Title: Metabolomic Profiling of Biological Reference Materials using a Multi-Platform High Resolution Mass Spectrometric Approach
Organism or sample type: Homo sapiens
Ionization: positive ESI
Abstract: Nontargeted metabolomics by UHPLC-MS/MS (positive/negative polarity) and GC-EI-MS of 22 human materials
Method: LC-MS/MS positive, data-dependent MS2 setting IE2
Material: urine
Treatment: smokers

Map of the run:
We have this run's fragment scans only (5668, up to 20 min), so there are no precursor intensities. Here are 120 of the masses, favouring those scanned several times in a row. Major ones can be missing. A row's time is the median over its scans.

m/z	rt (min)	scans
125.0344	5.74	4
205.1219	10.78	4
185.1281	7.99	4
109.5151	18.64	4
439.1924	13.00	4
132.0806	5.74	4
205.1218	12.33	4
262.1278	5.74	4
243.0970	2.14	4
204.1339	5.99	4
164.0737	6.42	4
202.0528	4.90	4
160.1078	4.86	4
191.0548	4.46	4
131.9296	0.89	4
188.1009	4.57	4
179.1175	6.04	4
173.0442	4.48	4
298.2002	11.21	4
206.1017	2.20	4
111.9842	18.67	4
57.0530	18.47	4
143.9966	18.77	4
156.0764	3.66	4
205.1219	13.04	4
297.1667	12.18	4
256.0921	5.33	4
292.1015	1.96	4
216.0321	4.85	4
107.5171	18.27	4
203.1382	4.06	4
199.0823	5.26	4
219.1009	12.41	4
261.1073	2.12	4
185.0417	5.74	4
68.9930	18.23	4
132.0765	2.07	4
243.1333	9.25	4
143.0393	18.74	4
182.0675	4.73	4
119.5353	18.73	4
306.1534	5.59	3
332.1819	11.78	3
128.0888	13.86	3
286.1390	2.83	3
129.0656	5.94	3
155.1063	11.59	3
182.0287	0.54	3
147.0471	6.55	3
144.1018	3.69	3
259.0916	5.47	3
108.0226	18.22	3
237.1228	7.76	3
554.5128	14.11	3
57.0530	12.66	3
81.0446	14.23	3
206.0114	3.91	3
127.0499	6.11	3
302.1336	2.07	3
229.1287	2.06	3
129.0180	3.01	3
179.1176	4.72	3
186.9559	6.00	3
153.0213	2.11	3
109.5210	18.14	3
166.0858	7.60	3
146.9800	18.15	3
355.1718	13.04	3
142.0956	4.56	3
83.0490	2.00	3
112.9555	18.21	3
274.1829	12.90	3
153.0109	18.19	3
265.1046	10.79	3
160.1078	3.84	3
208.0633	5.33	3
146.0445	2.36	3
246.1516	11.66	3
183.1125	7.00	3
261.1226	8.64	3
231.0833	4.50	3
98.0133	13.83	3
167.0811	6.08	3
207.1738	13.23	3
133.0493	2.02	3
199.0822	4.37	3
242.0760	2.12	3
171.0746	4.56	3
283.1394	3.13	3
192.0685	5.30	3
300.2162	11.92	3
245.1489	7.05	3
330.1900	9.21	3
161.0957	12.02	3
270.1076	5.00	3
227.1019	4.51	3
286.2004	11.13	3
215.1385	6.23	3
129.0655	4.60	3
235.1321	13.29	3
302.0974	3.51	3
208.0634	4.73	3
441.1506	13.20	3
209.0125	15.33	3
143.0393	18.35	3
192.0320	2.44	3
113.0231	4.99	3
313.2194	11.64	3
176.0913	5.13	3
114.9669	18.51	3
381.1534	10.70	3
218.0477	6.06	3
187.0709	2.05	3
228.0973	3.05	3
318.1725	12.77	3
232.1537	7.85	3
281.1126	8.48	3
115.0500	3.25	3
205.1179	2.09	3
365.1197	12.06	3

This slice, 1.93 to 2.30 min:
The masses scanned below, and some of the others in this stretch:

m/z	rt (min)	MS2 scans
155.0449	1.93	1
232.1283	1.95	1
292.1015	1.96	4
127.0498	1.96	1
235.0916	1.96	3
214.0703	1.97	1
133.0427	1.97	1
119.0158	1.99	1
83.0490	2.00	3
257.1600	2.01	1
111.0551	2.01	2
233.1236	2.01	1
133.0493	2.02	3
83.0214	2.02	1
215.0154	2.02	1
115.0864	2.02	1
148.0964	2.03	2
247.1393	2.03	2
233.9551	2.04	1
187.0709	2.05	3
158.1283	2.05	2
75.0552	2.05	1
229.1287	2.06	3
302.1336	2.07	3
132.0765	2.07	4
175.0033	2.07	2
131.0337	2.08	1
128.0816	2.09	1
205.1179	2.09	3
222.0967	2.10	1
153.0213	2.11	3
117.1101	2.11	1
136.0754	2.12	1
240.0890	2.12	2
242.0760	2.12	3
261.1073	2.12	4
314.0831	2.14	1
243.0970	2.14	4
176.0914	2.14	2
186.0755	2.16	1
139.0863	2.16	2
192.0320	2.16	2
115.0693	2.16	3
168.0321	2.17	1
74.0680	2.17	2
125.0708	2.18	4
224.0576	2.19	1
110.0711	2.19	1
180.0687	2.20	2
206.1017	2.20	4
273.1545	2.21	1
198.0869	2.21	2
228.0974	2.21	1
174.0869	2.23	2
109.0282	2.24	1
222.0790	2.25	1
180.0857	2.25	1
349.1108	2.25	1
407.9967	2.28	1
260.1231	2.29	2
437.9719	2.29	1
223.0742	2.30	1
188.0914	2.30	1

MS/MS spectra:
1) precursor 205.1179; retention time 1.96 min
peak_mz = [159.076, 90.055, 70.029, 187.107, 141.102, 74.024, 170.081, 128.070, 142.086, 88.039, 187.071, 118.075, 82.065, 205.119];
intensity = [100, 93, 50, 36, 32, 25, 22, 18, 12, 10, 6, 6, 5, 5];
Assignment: Likely formula C8H16N2O4 ([M+H]+, ion C8H17N2O4+). Estimated probability 0.89.
Peaks: 205.119 = C8H17N2O4+ (precursor) | 187.107 = C8H15N2O3+ (loss of H2O) | 170.081 = C8H12NO3+ (loss of H2O + NH3) | 159.076 = C6H11N2O3+ (loss of C2H6O) | 142.086 = C7H12NO2+ (loss of CH5NO2) | 141.102 = C7H13N2O+ (loss of CH2O2 + H2O) | 128.070 = C6H10NO2+ (loss of C2H7NO2) | 90.055 = C3H8NO2+ (loss of C5H9NO2) | 88.039 = C3H6NO2+ (loss of C5H11NO2) | 82.065 = C5H8N+ (loss of C3H9NO4) | 74.024 = C2H4NO2+ (loss of C6H13NO2) | 70.029 = C3H4NO+ (loss of C5H13NO3)

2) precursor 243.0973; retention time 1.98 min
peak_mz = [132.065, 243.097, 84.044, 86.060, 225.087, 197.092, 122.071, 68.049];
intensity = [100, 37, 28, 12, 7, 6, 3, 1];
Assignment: Likely formula C10H14N2O5 ([M+H]+, ion C10H15N2O5+). Estimated probability 0.97. Likely class: Carboxylic acids and derivatives.
Possible structures for C10H14N2O5 [M+H]+ (probability): O=C1CCC(C(=O)N2CC(O)CC2C(=O)O)N1 (in silico) (0.17) | none of these (0.83)
Peaks: 243.097 = C10H15N2O5+ (precursor) | 225.087 = C10H13N2O4+ (loss of H2O) | 197.092 = C9H13N2O3+ (loss of CH2O2) | 132.065 = C5H10NO3+ (loss of C5H5NO2) | 86.060 = C4H8NO+ (loss of C6H7NO4) | 84.044 = C4H6NO+ (loss of C6H9NO4)

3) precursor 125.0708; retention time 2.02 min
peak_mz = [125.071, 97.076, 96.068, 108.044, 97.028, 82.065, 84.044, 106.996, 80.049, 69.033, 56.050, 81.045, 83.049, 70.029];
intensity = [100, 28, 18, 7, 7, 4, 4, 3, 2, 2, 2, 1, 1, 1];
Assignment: The ion is C6H9N2O+. Estimated probability 1.00.
Peaks: 125.071 = C6H9N2O+ (precursor) | 108.044 = C6H6NO+ (loss of NH3) | 97.076 = C5H9N2+ (loss of CO) | 84.044 = C4H6NO+ (loss of C2H3N) | 82.065 = C5H8N+ (loss of HNCO) | 80.049 = C5H6N+ (loss of CH3NO) | 69.033 = C4H5O+ (loss of C2H4N2) | 56.050 = C3H6N+ (loss of C3H3NO)

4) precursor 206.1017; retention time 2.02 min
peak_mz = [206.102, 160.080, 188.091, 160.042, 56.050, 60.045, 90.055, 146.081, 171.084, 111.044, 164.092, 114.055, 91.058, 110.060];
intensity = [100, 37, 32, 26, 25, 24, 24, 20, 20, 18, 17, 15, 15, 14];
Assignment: The ion is C8H16NO5+. A better scan would help confirm this. Estimated probability 0.98.
Possible structures (probability): N-(1,3,4,5,6-pentahydroxyhexan-2-yl)acetamide, CC(=O)NC(CO)C(O)C(O)C(O)CO as [M+H-H2O]+ (0.10) | 1-Deoxy-N-acetylglucosamine, CC(=O)NC1COC(CO)C(O)C1O as [M+H]+ (0.08) | none of these (0.82)
Peaks: 206.102 = C8H16NO5+ (precursor) | 188.091 = C8H14NO4+ (loss of H2O) | 164.092 = C6H14NO4+ (loss of C2H2O) | 146.081 = C6H12NO3+ (loss of C2H4O2) | 114.055 = C5H8NO2+ (loss of C3H8O3) | 111.044 = C6H7O2+ | 110.060 = C6H8NO+ | 90.055 = C3H8NO2+ (loss of C5H8O3) | 60.045 = C2H6NO+ (loss of C6H10O4) | 56.050 = C3H6N+ (loss of C5H10O5)

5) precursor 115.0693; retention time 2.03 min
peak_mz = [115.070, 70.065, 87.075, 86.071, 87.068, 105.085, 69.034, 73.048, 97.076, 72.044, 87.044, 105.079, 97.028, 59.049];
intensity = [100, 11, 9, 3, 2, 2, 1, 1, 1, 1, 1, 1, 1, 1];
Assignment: Ion formula probably C4H8N3O+. What was isolated is the M+1 isotope of that ion.

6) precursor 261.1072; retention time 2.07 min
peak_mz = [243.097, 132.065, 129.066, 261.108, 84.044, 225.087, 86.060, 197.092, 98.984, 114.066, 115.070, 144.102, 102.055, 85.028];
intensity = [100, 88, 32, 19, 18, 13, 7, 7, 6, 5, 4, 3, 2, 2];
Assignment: Likely formula C10H16N2O6 ([M+H]+, ion C10H17N2O6+). Estimated probability 0.99.
Possible structures for C10H16N2O6 [M+H]+ (probability): NC(CCC(=O)O)C(=O)N1CC(O)CC1C(=O)O (0.49) | NC(CCC(=O)O)C(=O)NC(C=O)CCC(=O)O (0.09) | NC(CCC(=O)O)C(=O)OC1CNC(C(=O)O)C1 (0.04) | NC(CCC(=O)O)C(=O)N1CCC(O)C1C(=O)O (in silico) (0.03) | none of these (0.35)
Peaks: 261.108 = C10H17N2O6+ (precursor) | 243.097 = C10H15N2O5+ (loss of H2O) | 225.087 = C10H13N2O4+ (loss of 2 H2O) | 197.092 = C9H13N2O3+ (loss of CH2O2 + H2O) | 132.065 = C5H10NO3+ (loss of C5H7NO3) | 129.066 = C5H9N2O2+ (loss of C5H8O4) | 86.060 = C4H8NO+ (loss of C6H9NO5) | 84.044 = C4H6NO+ (loss of C6H11NO5)

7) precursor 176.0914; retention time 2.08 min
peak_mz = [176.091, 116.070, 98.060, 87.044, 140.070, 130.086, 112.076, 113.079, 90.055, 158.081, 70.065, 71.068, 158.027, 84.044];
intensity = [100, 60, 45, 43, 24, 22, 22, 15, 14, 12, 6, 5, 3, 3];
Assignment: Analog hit: a known compound | CC(NCCCC(=O)O)C(O)O | [M+H]+ | delta -2.0157 | -H2. (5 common, 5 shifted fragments) Formula C7H13NO4, [M+H]+. The link is tentative.
Peaks: 176.091 = C7H14NO4+ (precursor) | 158.081 = C7H12NO3+ (loss of H2O) | 140.070 = C7H10NO2+ (loss of 2 H2O) | 116.070 = C5H10NO2+ (loss of C2H4O2) | 112.076 = C6H10NO+ (loss of CH2O2 + H2O) | 98.060 = C5H8NO+ (loss of C2H6O3) | 90.055 = C3H8NO2+ (loss of C4H6O2) | 87.044 = C4H7O2+ (loss of C3H7NO2) | 84.044 = C4H6NO+ (loss of C3H8O3) | 70.065 = C4H8N+ (loss of C3H6O4)

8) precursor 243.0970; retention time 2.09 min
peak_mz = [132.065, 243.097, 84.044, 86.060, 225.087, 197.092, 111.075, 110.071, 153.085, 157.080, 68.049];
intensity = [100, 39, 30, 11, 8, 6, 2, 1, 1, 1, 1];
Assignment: Comes out with scan 6, and together they fit one molecule, C10H16N2O6, as [M+H]+ there and [M+H-H2O]+ here. That would make the ion C10H15N2O5+.
Peaks: 243.097 = C10H15N2O5+ (precursor) | 225.087 = C10H13N2O4+ (loss of H2O) | 197.092 = C9H13N2O3+ (loss of CH2O2) | 132.065 = C5H10NO3+ (loss of C5H5NO2) | 86.060 = C4H8NO+ (loss of C6H7NO4) | 84.044 = C4H6NO+ (loss of C6H9NO4)

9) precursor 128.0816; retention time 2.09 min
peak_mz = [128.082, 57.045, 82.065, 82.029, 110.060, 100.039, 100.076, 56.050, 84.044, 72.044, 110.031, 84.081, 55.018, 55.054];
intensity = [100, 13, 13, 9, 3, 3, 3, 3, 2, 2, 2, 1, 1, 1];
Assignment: The ion is C5H10N3O+. Estimated probability 0.98.
Peaks: 128.082 = C5H10N3O+ (precursor) | 84.044 = C4H6NO+ (loss of CH4N2) | 82.029 = C4H4NO+ (loss of CH6N2) | 72.044 = C3H6NO+ (loss of C2H4N2) | 57.045 = C2H5N2+ (loss of C3H5NO) | 56.050 = C3H6N+ (loss of C2H4N2O) | 55.054 = C4H7+ (loss of CH3N3O) | 55.018 = C3H3O+ (loss of C2H7N3)

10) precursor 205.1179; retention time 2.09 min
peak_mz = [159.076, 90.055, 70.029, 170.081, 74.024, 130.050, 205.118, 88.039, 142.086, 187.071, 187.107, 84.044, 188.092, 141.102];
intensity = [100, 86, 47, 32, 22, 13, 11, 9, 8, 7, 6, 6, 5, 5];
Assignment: Likely formula C8H16N2O4 ([M+H]+, ion C8H17N2O4+). Estimated probability 0.89.
Peaks: 205.118 = C8H17N2O4+ (precursor) | 188.092 = C8H14NO4+ (loss of NH3) | 187.107 = C8H15N2O3+ (loss of H2O) | 170.081 = C8H12NO3+ (loss of H2O + NH3) | 159.076 = C6H11N2O3+ (loss of C2H6O) | 142.086 = C7H12NO2+ (loss of CH5NO2) | 141.102 = C7H13N2O+ (loss of CH2O2 + H2O) | 130.050 = C5H8NO3+ (loss of C3H9NO) | 90.055 = C3H8NO2+ (loss of C5H9NO2) | 88.039 = C3H6NO2+ (loss of C5H11NO2) | 84.044 = C4H6NO+ (loss of C4H11NO3) | 74.024 = C2H4NO2+ (loss of C6H13NO2) | 70.029 = C3H4NO+ (loss of C5H13NO3)

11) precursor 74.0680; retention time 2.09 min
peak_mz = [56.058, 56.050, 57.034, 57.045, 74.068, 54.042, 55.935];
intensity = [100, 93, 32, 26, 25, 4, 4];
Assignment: The ion is C4H9O+. What was isolated is the M+1 isotope of that ion.

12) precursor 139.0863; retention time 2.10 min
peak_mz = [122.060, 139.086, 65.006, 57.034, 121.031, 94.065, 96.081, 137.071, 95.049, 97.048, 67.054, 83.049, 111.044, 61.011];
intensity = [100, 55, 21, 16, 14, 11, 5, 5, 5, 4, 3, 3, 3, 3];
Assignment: Likely formula C7H10N2O ([M+H]+, ion C7H11N2O+). Estimated probability 0.84.
Possible structures for C7H10N2O [M+H]+ (probability): Pyracrimycin A, NC(=O)C=CC1=NCCC1 (0.18) | none of these (0.82)
Peaks: 139.086 = C7H11N2O+ (precursor) | 122.060 = C7H8NO+ (loss of NH3) | 96.081 = C6H10N+ (loss of HNCO) | 95.049 = C6H7O+ (loss of CH4N2) | 94.065 = C6H8N+ (loss of CH3NO) | 57.034 = C3H5O+ (loss of C4H6N2)

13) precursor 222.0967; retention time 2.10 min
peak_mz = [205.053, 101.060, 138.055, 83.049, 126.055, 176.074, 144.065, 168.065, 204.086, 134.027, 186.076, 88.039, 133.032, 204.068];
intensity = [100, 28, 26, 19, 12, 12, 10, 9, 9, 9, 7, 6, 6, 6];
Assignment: Likely formula C8H15NO6 ([M+H]+, ion C8H16NO6+).

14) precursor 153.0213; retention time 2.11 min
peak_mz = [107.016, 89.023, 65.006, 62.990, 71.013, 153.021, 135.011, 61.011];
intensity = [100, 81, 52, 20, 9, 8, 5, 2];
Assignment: Likely formula C4H8O4S ([M+H]+, ion C4H9O4S+). Estimated probability 0.99.
Possible structures for C4H8O4S [M+H]+ (probability): 2-hydroxy-3-methylsulfinylpropanoic acid, C[S+]([O-])CC(O)C(=O)O (in silico) (0.20) | 3-Hydroxy-3-(methyl-sulphinyl)-propanoic acid, C[S+]([O-])C(O)CC(=O)O (0.05) | none of these (0.75)
Peaks: 153.021 = C4H9O4S+ (precursor) | 135.011 = C4H7O3S+ (loss of H2O) | 107.016 = C3H7O2S+ (loss of CH2O2) | 89.023 = C3H5O3+ (loss of CH4OS) | 71.013 = C3H3O2+ | 65.006 = CH5OS+ (loss of C3H4O3) | 62.990 = CH3OS+ (loss of C3H6O3)

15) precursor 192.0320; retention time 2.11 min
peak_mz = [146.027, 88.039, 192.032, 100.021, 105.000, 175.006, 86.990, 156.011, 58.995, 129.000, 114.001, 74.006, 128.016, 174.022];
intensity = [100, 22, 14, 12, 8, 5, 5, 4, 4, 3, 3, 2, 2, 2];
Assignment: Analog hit: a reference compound | CC(NC(CS)C(=O)O)C(=O)O | [M+H]+ | delta -2.0157 | -H2. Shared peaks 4, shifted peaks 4. So [M+H]+ of C6H9NO4S. Suggests two fewer hydrogens (one more ring or double bond).
Peaks: 192.032 = C6H10NO4S+ (precursor) | 146.027 = C5H8NO2S+ (loss of CH2O2) | 129.000 = C5H5O2S+ (loss of CH5NO2) | 105.000 = C3H5O2S+ (loss of C3H5NO2) | 100.021 = C4H6NS+ (loss of C2H4O4) | 88.039 = C3H6NO2+ (loss of C3H4O2S) | 86.990 = C3H3OS+ (loss of C3H7NO3) | 74.006 = C2H4NS+ (loss of C4H6O4) | 58.995 = C2H3S+ (loss of C4H7NO4)

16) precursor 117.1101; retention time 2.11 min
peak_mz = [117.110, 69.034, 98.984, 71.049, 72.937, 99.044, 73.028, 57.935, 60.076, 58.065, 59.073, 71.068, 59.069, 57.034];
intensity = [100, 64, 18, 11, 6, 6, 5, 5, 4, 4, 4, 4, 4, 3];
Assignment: Ion formula probably C6H14NO+. What was isolated is the M+1 isotope of that ion.

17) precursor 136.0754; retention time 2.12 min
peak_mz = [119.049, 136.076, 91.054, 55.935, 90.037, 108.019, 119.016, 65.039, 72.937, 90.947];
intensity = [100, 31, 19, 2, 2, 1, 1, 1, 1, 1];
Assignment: The ion is C8H10NO+. Estimated probability 1.00.
Peaks: 136.076 = C8H10NO+ (precursor) | 119.049 = C8H7O+ (loss of NH3) | 91.054 = C7H7+ (loss of CH3NO)

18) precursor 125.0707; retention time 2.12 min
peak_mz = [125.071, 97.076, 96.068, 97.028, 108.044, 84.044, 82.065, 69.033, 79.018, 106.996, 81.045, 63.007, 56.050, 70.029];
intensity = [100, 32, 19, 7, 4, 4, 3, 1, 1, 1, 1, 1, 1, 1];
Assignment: The ion is C6H9N2O+. Estimated probability 1.00.
Peaks: 125.071 = C6H9N2O+ (precursor) | 108.044 = C6H6NO+ (loss of NH3) | 97.076 = C5H9N2+ (loss of CO) | 84.044 = C4H6NO+ (loss of C2H3N) | 82.065 = C5H8N+ (loss of HNCO) | 79.018 = C5H3O+ (loss of CH6N2) | 69.033 = C4H5O+ (loss of C2H4N2)

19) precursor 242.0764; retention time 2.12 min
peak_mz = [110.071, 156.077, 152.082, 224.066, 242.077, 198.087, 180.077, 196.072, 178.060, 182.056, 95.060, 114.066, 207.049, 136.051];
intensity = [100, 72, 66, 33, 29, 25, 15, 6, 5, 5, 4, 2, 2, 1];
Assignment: Likely formula C9H11N3O5 ([M+H]+, ion C9H12N3O5+). Estimated probability 0.99. Likely class: Carboxylic acids and derivatives.
Possible structures for C9H11N3O5 [M+H]+ (probability): O=C(O)CC(=O)NC(Cc1cnc[nH]1)C(=O)O (in silico) (0.22) | none of these (0.78)
Peaks: 242.077 = C9H12N3O5+ (precursor) | 224.066 = C9H10N3O4+ (loss of H2O) | 198.087 = C8H12N3O3+ (loss of CO2) | 196.072 = C8H10N3O3+ (loss of CH2O2) | 182.056 = C7H8N3O3+ (loss of C2H4O2) | 180.077 = C8H10N3O2+ (loss of CH2O3) | 178.060 = C8H8N3O2+ (loss of CH2O2 + H2O) | 156.077 = C6H10N3O2+ (loss of C3H2O3) | 152.082 = C7H10N3O+ (loss of C2H2O4) | 110.071 = C5H8N3+ (loss of C4H4O5)

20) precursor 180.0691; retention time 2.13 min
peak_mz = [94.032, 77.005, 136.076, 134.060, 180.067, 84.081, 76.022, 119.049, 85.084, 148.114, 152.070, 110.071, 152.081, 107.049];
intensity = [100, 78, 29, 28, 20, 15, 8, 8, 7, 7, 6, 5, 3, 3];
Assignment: Small ions: 84.081 C5H10N+. Tentative formulas, best first: C6H14NO3S+, score 0.50. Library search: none.

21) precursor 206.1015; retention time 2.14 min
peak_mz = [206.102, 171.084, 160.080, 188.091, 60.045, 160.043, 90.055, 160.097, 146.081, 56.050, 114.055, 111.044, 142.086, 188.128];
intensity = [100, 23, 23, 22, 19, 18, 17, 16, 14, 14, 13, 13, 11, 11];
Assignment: The ion is C8H16NO5+. A better scan would help confirm this. Estimated probability 0.98.
Possible structures (probability): N-(1,3,4,5,6-pentahydroxyhexan-2-yl)acetamide, CC(=O)NC(CO)C(O)C(O)C(O)CO as [M+H-H2O]+ (0.10) | 1-Deoxy-N-acetylglucosamine, CC(=O)NC1COC(CO)C(O)C1O as [M+H]+ (0.08) | none of these (0.82)
Peaks: 206.102 = C8H16NO5+ (precursor) | 188.091 = C8H14NO4+ (loss of H2O) | 160.097 = C7H14NO3+ (loss of CH2O2) | 146.081 = C6H12NO3+ (loss of C2H4O2) | 142.086 = C7H12NO2+ (loss of CH2O2 + H2O) | 114.055 = C5H8NO2+ (loss of C3H8O3) | 111.044 = C6H7O2+ | 90.055 = C3H8NO2+ (loss of C5H8O3) | 60.045 = C2H6NO+ (loss of C6H10O4) | 56.050 = C3H6N+ (loss of C5H10O5)

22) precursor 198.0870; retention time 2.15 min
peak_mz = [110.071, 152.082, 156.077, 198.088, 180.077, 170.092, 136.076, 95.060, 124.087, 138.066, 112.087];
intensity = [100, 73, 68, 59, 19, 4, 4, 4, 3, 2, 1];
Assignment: Neutral formula C8H11N3O3 ([M+H]+); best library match N-Acetylhistidine, SMILES CC(=O)NC(Cc1cnc[nH]1)C(=O)O. Belongs to Organic acids and derivatives / Carboxylic acids and derivatives.
Peaks: 198.088 = C8H12N3O3+ (precursor) | 180.077 = C8H10N3O2+ (loss of H2O) | 156.077 = C6H10N3O2+ (loss of C2H2O) | 152.082 = C7H10N3O+ (loss of CH2O2) | 112.087 = C5H10N3+ (loss of C3H2O3) | 110.071 = C5H8N3+ histidine immonium | 95.060 = C5H7N2+ (loss of C3H5NO3)

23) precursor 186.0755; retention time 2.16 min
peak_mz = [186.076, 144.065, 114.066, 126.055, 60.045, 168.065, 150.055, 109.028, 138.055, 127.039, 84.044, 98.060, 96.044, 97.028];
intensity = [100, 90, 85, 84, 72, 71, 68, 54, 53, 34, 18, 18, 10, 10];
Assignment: The ion is C8H12NO4+. Estimated probability 1.00.
Possible structures for C8H15NO6 [M+H-2H2O]+ (probability): N-Acetyl-D-Mannosamine, CC(=O)NC(C=O)C(O)C(O)C(O)CO (0.46) | none of these (0.54)
Peaks: 186.076 = C8H12NO4+ (precursor) | 168.065 = C8H10NO3+ (loss of H2O) | 150.055 = C8H8NO2+ (loss of 2 H2O) | 144.065 = C6H10NO3+ (loss of C2H2O) | 138.055 = C7H8NO2+ (loss of CH4O2) | 127.039 = C6H7O3+ (loss of C2H5NO) | 126.055 = C6H8NO2+ (loss of C2H4O2) | 109.028 = C6H5O2+ (loss of C2H7NO2) | 98.060 = C5H8NO+ (loss of C3H4O3) | 97.028 = C5H5O2+ (loss of C3H7NO2) | 96.044 = C5H6NO+ (loss of C3H6O3) | 84.044 = C4H6NO+ (loss of C4H6O3) | 60.045 = C2H6NO+ (loss of C6H6O3)

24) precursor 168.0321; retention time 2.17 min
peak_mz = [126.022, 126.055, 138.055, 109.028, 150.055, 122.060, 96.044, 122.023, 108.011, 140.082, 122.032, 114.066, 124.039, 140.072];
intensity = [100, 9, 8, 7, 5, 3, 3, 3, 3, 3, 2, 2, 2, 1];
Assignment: Tentatively N-Acetyltaurine, CC(=O)NCCS(=O)(=O)O (C4H9NO4S, [M+H]+). Estimated probability 0.70. Likely class: Organic sulfonic acids and derivatives.
Possible structures for C4H9NO4S [M+H]+ (probability): N-Acetyltaurine, CC(=O)NCCS(=O)(=O)O (0.70) | none of these (0.30)
Peaks: 126.022 = C2H8NO3S+ (loss of C2H2O)

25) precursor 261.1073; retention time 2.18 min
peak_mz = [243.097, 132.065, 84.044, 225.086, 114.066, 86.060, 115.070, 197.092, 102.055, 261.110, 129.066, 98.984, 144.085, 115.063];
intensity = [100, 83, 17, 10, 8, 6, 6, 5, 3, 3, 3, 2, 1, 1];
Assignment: Likely formula C10H16N2O6 ([M+H]+, ion C10H17N2O6+). Estimated probability 0.99. Likely class: Carboxylic acids and derivatives.
Possible structures for C10H16N2O6 [M+H]+ (probability): NC(CCC(=O)O)C(=O)N1CC(O)CC1C(=O)O (0.49) | NC(CCC(=O)O)C(=O)NC(C=O)CCC(=O)O (0.09) | NC(CCC(=O)O)C(=O)OC1CNC(C(=O)O)C1 (0.04) | NC(CCC(=O)O)C(=O)N1CCC(O)C1C(=O)O (in silico) (0.03) | none of these (0.35)
Peaks: 261.110 = C10H17N2O6+ (precursor) | 243.097 = C10H15N2O5+ (loss of H2O) | 225.086 = C10H13N2O4+ (loss of 2 H2O) | 197.092 = C9H13N2O3+ (loss of CH2O2 + H2O) | 132.065 = C5H10NO3+ (loss of C5H7NO3) | 86.060 = C4H8NO+ (loss of C6H9NO5) | 84.044 = C4H6NO+ (loss of C6H11NO5)

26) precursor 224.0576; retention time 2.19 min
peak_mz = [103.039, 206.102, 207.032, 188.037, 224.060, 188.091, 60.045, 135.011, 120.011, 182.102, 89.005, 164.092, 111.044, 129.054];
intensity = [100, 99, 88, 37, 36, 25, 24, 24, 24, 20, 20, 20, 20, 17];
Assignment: Mass differences fit NH3 to 207.032, 2 H2O to 188.037. Small ions: 164.092 C6H14NO4+, 129.054 C6H9O3+, 103.039 C4H7O3+, 60.045 C2H6NO+. No confident formula. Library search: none.

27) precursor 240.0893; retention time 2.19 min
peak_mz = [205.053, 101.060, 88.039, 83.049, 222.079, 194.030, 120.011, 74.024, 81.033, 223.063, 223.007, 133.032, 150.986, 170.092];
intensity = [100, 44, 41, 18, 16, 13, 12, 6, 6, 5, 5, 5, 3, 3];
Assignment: Likely formula C8H17NO5S ([M+H]+, ion C8H18NO5S+). Estimated probability 0.97. Likely class: Carboxylic acids and derivatives.
Possible structures for C8H17NO5S [M+H]+ (probability): NC(CSCC(O)CC(O)CO)C(=O)O (in silico) (0.05) | NC(CSCCC(O)C(O)CO)C(=O)O (in silico) (0.05) | none of these (0.90)
Peaks: 223.063 = C8H15O5S+ (loss of NH3) | 222.079 = C8H16NO4S+ (loss of H2O) | 205.053 = C8H13O4S+ (loss of H2O + NH3) | 133.032 = C5H9O2S+ (loss of C3H9NO3) | 120.011 = C3H6NO2S+ (loss of C5H12O3) | 101.060 = C5H9O2+ (loss of C3H9NO3S) | 88.039 = C3H6NO2+ (loss of C5H12O3S) | 83.049 = C5H7O+ | 81.033 = C5H5O+ | 74.024 = C2H4NO2+ (loss of C6H14O3S)

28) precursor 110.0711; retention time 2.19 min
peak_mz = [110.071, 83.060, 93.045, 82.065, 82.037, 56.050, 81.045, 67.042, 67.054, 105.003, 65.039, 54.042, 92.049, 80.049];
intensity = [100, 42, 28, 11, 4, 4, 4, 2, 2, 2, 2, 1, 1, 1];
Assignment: The ion is C5H8N3+. Estimated probability 1.00.
Peaks: 110.071 = C5H8N3+ (precursor) | 93.045 = C5H5N2+ (loss of NH3) | 83.060 = C4H7N2+ (loss of HCN) | 81.045 = C4H5N2+ (loss of CH3N) | 56.050 = C3H6N+ (loss of C2H2N2)

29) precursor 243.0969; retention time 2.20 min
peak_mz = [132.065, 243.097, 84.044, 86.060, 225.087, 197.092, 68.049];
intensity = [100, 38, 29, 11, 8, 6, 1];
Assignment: Comes out with scan 6, and together they fit one molecule, C10H16N2O6, as [M+H]+ there and [M+H-H2O]+ here. That would make the ion C10H15N2O5+.
Peaks: 243.097 = C10H15N2O5+ (precursor) | 225.087 = C10H13N2O4+ (loss of H2O) | 197.092 = C9H13N2O3+ (loss of CH2O2) | 132.065 = C5H10NO3+ (loss of C5H5NO2) | 86.060 = C4H8NO+ (loss of C6H7NO4) | 84.044 = C4H6NO+ (loss of C6H9NO4)

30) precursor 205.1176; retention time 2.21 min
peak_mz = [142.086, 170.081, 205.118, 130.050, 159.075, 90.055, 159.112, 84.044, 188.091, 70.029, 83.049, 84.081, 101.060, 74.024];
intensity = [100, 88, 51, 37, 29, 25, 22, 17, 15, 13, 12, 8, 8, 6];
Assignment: Likely formula C8H16N2O4 ([M+H]+, ion C8H17N2O4+). Estimated probability 0.95.
Peaks: 205.118 = C8H17N2O4+ (precursor) | 188.091 = C8H14NO4+ (loss of NH3) | 170.081 = C8H12NO3+ (loss of H2O + NH3) | 159.112 = C7H15N2O2+ (loss of CH2O2) | 159.075 = C6H11N2O3+ (loss of C2H6O) | 142.086 = C7H12NO2+ (loss of CH5NO2) | 130.050 = C5H8NO3+ (loss of C3H9NO) | 101.060 = C5H9O2+ (loss of C3H8N2O2) | 90.055 = C3H8NO2+ (loss of C5H9NO2) | 84.081 = C5H10N+ (loss of C3H7NO4) | 84.044 = C4H6NO+ (loss of C4H11NO3) | 83.049 = C5H7O+ (loss of C3H10N2O3) | 74.024 = C2H4NO2+ (loss of C6H13NO2) | 70.029 = C3H4NO+ (loss of C5H13NO3)

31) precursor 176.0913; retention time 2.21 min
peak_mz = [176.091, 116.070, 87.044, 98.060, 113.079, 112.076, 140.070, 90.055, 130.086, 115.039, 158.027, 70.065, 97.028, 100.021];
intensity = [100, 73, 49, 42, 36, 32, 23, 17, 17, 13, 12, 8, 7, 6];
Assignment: Likely formula C7H13NO4 ([M+H]+, ion C7H14NO4+). Estimated probability 0.98. Likely class: Carboxylic acids and derivatives.
Possible structures for C7H13NO4 [M+H]+ (probability): Spermidic acid, O=C(O)CCCNCCC(=O)O (0.36) | none of these (0.64)
Peaks: 176.091 = C7H14NO4+ (precursor) | 140.070 = C7H10NO2+ (loss of 2 H2O) | 130.086 = C6H12NO2+ (loss of CH2O2) | 116.070 = C5H10NO2+ (loss of C2H4O2) | 115.039 = C5H7O3+ (loss of C2H7NO) | 112.076 = C6H10NO+ (loss of CH2O2 + H2O) | 98.060 = C5H8NO+ (loss of C2H6O3) | 97.028 = C5H5O2+ | 90.055 = C3H8NO2+ (loss of C4H6O2) | 87.044 = C4H7O2+ (loss of C3H7NO2) | 70.065 = C4H8N+ (loss of C3H6O4)

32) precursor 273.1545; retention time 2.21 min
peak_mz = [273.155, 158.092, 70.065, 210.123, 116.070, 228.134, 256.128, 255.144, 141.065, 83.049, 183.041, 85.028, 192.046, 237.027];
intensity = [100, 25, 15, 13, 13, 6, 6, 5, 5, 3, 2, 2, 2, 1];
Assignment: Level 3: related to the [M+H]+ ion of a known compound, Cc1[nH]c(NCCCC(N)C(=O)O)nc1O, with +C2H4O (+44.0262 Da). 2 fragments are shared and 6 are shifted. So [M+H]+ of C11H20N4O4. The formula is firmer than the structure.
Peaks: 273.155 = C11H21N4O4+ (precursor) | 256.128 = C11H18N3O4+ (loss of NH3) | 255.144 = C11H19N4O3+ (loss of H2O) | 228.134 = C10H18N3O3+ (loss of CH3NO) | 210.123 = C10H16N3O2+ (loss of CH5NO2) | 158.092 = C6H12N3O2+ (loss of C5H9NO2) | 116.070 = C5H10NO2+ (loss of C6H11N3O2) | 70.065 = C4H8N+

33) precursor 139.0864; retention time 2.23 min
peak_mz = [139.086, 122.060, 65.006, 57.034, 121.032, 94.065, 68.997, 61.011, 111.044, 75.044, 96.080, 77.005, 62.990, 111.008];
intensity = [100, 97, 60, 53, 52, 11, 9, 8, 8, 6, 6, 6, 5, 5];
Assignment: Likely formula C7H10N2O ([M+H]+, ion C7H11N2O+). Estimated probability 0.84.
Possible structures for C7H10N2O [M+H]+ (probability): Pyracrimycin A, NC(=O)C=CC1=NCCC1 (0.33) | none of these (0.67)
Peaks: 139.086 = C7H11N2O+ (precursor) | 122.060 = C7H8NO+ (loss of NH3) | 96.080 = C6H10N+ (loss of HNCO) | 94.065 = C6H8N+ (loss of CH3NO) | 57.034 = C3H5O+ (loss of C4H6N2)

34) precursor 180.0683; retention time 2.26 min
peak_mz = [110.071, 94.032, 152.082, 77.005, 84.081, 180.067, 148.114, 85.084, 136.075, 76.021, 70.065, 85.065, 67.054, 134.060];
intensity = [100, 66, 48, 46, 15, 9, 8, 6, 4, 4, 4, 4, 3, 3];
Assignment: Ion formula probably C6H14NO3S+. This spectrum alone may not be enough to confirm it.

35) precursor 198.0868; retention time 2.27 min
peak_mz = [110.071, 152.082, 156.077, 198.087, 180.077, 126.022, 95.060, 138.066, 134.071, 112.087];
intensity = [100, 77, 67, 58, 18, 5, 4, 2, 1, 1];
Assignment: C8H11N3O3, seen as [M+H]+. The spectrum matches N-Acetylhistidine, C(=O)(O)C(Cc1cnc[nH]1)NC(C)=O (MSI level 2).
Peaks: 198.087 = C8H12N3O3+ (precursor) | 180.077 = C8H10N3O2+ (loss of H2O) | 156.077 = C6H10N3O2+ (loss of C2H2O) | 152.082 = C7H10N3O+ (loss of CH2O2) | 134.071 = C7H8N3+ (loss of CH2O2 + H2O) | 112.087 = C5H10N3+ (loss of C3H2O3) | 110.071 = C5H8N3+ histidine immonium | 95.060 = C5H7N2+ (loss of C3H5NO3)

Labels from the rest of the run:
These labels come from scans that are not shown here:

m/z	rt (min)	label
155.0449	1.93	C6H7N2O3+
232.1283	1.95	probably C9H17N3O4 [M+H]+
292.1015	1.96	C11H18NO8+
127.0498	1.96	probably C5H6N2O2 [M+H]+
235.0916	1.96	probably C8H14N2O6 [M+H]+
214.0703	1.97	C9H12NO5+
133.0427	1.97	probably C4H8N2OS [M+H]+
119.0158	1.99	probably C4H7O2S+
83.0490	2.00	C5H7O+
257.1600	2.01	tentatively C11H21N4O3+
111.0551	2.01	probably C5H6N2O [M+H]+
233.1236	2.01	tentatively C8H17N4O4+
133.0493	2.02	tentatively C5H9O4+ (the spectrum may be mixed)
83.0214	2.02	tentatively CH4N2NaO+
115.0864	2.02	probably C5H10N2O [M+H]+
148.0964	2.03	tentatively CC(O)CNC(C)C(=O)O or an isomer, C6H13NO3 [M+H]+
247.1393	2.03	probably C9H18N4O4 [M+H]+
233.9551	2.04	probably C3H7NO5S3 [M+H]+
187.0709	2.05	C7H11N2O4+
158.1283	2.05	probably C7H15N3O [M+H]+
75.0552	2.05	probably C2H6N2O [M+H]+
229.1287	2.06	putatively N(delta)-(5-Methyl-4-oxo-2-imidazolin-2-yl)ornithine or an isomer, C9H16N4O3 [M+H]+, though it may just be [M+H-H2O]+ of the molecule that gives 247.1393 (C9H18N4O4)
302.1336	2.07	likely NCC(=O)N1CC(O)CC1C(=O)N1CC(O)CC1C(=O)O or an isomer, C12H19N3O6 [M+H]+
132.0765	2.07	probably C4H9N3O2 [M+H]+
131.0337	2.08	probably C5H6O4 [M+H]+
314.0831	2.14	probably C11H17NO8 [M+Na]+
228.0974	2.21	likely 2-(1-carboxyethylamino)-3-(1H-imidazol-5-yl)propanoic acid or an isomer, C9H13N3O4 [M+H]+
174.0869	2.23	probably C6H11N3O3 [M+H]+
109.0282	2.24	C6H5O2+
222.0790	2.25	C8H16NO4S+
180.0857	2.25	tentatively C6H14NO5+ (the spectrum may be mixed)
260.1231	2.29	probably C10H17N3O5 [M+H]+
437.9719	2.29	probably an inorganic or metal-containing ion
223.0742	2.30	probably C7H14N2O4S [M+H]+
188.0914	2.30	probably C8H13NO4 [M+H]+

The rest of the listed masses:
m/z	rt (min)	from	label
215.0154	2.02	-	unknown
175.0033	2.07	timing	probably [M+Na]+ of the molecule that gives 153.0213 (C4H8O4S)
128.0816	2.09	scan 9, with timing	probably [M+NH4]+ of the molecule that gives 111.0551 (C5H6N2O)
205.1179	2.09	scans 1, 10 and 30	probably C8H16N2O4 [M+H]+
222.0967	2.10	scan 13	probably C8H15NO6 [M+H]+
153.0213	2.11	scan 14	probably C4H8O4S [M+H]+
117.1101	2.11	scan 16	perhaps an isotope peak of C6H14NO+
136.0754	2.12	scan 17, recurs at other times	C8H10NO+ (perhaps background, or a peak's tail)
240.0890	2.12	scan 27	probably C8H17NO5S [M+H]+
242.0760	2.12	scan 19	probably C9H11N3O5 [M+H]+
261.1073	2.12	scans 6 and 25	probably C10H16N2O6 [M+H]+
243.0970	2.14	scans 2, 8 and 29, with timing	probably [M+H-H2O]+ of the molecule that gives 261.1073 (C10H16N2O6)
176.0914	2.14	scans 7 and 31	probably C7H13NO4 [M+H]+
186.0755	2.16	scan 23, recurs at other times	C8H12NO4+ (perhaps background, or a peak's tail)
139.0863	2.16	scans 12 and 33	probably C7H10N2O [M+H]+
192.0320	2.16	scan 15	probably C6H9NO4S [M+H]+
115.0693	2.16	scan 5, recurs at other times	perhaps an isotope peak of C4H8N3O+ (perhaps background, or a peak's tail)
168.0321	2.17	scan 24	tentatively N-Acetyltaurine, C4H9NO4S [M+H]+
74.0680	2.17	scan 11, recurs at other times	perhaps an isotope peak of C4H9O+ (perhaps background, or a peak's tail)
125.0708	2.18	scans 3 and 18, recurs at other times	C6H9N2O+ (perhaps background, or a peak's tail)
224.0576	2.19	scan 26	unknown
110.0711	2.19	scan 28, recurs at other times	C5H8N3+ (perhaps background, or a peak's tail)
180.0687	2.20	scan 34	tentatively C6H14NO3S+
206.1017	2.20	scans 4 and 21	probably C8H16NO5+
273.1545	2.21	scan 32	probably C11H20N4O4 [M+H]+
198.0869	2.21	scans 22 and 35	putatively N-Acetylhistidine, C8H11N3O3 [M+H]+
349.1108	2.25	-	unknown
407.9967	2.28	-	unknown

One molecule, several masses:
- At 2.01 min, 2 masses probably come from one molecule, C5H6N2O: 111.0551 [M+H]+ and 128.0816 [M+NH4]+.
- At 2.11 min, 2 masses probably come from one molecule, C4H8O4S: 153.0213 [M+H]+ and 175.0033 [M+Na]+.
- At 2.12 min, 2 masses probably come from one molecule, C10H16N2O6: 261.1073 [M+H]+ and 243.0970 [M+H-H2O]+.